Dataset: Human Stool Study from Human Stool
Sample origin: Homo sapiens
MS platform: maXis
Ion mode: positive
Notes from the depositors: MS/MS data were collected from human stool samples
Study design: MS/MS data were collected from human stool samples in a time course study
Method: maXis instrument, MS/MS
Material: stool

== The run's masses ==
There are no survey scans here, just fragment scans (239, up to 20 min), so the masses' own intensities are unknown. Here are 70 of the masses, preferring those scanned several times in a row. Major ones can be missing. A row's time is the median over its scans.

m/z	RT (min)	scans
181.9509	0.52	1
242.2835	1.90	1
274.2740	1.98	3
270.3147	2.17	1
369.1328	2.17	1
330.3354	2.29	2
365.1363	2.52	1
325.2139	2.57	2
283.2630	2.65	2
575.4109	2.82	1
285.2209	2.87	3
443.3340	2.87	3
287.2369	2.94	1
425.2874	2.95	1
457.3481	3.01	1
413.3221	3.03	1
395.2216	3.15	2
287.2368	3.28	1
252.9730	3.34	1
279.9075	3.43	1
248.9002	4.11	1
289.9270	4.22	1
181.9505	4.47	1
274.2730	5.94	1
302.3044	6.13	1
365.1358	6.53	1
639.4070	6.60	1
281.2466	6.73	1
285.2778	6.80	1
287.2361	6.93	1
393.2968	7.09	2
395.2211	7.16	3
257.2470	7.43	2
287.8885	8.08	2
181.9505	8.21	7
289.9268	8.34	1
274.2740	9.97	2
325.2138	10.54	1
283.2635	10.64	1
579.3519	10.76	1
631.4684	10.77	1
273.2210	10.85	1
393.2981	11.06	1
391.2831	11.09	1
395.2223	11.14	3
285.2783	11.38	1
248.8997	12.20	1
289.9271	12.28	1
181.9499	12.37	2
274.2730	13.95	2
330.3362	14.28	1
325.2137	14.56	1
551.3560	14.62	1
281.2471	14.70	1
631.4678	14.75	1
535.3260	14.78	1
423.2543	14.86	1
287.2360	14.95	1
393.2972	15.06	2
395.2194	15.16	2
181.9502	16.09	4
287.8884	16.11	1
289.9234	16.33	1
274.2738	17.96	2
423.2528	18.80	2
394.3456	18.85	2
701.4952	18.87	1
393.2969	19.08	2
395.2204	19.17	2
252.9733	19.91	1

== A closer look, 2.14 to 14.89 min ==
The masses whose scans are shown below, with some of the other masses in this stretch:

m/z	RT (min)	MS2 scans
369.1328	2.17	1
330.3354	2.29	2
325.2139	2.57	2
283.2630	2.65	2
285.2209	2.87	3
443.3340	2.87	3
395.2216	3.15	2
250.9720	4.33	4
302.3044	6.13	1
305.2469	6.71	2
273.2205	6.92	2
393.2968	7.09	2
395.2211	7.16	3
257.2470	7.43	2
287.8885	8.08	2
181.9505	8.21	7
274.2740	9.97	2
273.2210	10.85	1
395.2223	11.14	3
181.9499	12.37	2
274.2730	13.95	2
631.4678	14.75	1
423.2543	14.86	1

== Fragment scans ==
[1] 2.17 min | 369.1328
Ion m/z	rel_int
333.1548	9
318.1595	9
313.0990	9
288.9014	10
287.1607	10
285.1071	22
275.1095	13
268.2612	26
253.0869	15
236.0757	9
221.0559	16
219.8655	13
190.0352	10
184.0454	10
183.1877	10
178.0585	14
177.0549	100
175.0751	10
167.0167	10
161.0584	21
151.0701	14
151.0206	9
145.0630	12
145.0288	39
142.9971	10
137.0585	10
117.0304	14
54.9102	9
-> C21H21O6+; most likely C21H20O6 as [M+H]+. No structure assigned. Estimated probability 0.82.
Peaks:
275.1095 = C19H15O2+
253.0869 = C16H13O3+
177.0549 = C10H9O3+
175.0751 = C11H11O2+
161.0584 = C10H9O2+
145.0630 = C10H9O+
145.0288 = C9H5O2+
142.9971 = C5H3O5+
137.0585 = C8H9O2+
Structure candidates for C21H20O6 [M+H]+, most likely first:
COc1ccc(C=CC(=O)CC(=O)C=Cc2ccc(O)c(OC)c2)c(O)c1 0.04
COc1ccc(C=CC(=O)CC(=O)C=Cc2ccc(O)c(OC)c2)cc1O 0.04
COc1ccc(C=CC(=O)CC(=O)C=Cc2cccc(O)c2OC)cc1O 0.03
something else 0.89

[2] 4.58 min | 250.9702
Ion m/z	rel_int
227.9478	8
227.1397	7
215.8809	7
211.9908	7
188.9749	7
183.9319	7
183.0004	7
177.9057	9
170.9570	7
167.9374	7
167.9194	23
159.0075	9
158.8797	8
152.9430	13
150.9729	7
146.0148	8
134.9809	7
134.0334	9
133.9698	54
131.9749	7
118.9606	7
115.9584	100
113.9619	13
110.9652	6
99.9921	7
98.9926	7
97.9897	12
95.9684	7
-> Tentative formulas, best first: C7H8ClN2O2S2+, score 0.18.

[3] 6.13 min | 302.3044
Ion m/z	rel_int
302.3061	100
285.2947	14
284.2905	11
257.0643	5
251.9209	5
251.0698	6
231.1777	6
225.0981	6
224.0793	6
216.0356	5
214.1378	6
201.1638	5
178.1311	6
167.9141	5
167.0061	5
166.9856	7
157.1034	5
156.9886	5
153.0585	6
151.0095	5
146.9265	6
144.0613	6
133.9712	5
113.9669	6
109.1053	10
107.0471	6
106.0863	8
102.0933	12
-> Ion formula probably C18H40NO2+.

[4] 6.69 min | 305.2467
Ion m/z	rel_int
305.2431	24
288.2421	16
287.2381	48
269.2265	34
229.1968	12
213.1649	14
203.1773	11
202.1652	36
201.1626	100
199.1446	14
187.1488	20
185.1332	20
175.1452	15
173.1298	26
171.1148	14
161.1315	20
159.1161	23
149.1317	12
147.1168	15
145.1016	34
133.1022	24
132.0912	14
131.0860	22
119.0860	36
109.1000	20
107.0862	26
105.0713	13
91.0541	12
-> C20H33O2+; most likely C20H32O2 as [M+H]+. No structure assigned. Estimated probability 0.81.
Peaks:
287.2381 = C20H31O+
269.2265 = C20H29+
229.1968 = C17H25+
203.1773 = C15H23+
201.1626 = C15H21+
187.1488 = C14H19+
161.1315 = C12H17+
159.1161 = C12H15+
149.1317 = C11H17+
147.1168 = C11H15+
145.1016 = C11H13+
133.1022 = C10H13+
131.0860 = C10H11+
119.0860 = C9H11+
109.1000 = C8H13+
107.0862 = C8H11+
105.0713 = C8H9+
91.0541 = C7H7+
Structure candidates for C20H32O2 [M+H]+, most likely first:
mestanolone, CC12CCC(=O)CC1CCC1C2CCC2(C)C1CCC2(C)O 0.15
C=CC1(C)CCC2C(C)(CCC3C(C)(C)C(=O)CCC23C)O1 0.06
something else 0.79

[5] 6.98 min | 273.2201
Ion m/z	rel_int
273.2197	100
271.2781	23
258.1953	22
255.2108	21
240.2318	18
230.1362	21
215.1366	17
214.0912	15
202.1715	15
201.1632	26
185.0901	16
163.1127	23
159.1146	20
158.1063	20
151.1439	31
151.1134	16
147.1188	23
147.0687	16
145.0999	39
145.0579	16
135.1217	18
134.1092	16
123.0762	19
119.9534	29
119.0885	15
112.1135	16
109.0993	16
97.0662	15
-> Ion formula C19H29O+; adduct and structure open. Much of the strong signal is not assigned to this ion.

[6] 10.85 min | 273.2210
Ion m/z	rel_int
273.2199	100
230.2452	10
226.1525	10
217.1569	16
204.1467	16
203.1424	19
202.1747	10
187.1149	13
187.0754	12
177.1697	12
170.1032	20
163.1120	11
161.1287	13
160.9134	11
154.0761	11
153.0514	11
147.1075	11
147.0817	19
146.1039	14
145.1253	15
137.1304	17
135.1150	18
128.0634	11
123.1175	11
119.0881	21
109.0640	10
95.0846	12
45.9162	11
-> Ion formula probably C19H29O+. A better scan would help confirm this.

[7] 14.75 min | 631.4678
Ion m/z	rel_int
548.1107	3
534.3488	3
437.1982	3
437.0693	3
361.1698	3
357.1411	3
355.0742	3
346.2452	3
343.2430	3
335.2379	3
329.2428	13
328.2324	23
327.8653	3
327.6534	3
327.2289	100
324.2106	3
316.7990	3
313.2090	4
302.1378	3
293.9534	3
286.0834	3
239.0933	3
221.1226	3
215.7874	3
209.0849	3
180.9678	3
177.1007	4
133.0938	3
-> Ion formula probably C40H64NaO4+. A better scan would help confirm this. Estimated probability 0.70.
Peaks:
329.2428 = C20H34NaO2+

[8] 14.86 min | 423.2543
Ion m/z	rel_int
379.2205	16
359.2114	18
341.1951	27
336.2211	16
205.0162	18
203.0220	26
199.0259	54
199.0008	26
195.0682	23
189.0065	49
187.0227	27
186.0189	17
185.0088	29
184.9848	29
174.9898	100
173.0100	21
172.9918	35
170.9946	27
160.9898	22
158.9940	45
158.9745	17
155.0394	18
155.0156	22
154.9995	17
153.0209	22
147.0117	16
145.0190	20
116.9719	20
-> Not annotated.

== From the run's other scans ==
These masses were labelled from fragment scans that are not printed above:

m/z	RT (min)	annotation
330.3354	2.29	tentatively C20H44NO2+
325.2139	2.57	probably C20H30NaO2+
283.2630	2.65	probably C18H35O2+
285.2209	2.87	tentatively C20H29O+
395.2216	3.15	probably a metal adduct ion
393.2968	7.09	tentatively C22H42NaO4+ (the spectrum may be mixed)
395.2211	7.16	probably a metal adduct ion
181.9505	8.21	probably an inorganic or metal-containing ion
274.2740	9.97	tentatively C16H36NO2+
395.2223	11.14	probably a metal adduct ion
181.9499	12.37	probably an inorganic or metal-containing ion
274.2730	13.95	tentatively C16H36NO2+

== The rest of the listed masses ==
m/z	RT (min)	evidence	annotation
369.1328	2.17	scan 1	probably C21H20O6 [M+H]+
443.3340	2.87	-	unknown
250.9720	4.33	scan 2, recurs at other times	unknown (perhaps background, or a peak's tail)
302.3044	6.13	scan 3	tentatively C18H40NO2+
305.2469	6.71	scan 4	probably C20H32O2 [M+H]+
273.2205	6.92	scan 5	probably C19H29O+ (the spectrum may be mixed)
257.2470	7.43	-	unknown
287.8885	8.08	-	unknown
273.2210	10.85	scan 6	tentatively C19H29O+
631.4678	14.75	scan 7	tentatively C40H64NaO4+
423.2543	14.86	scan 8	unknown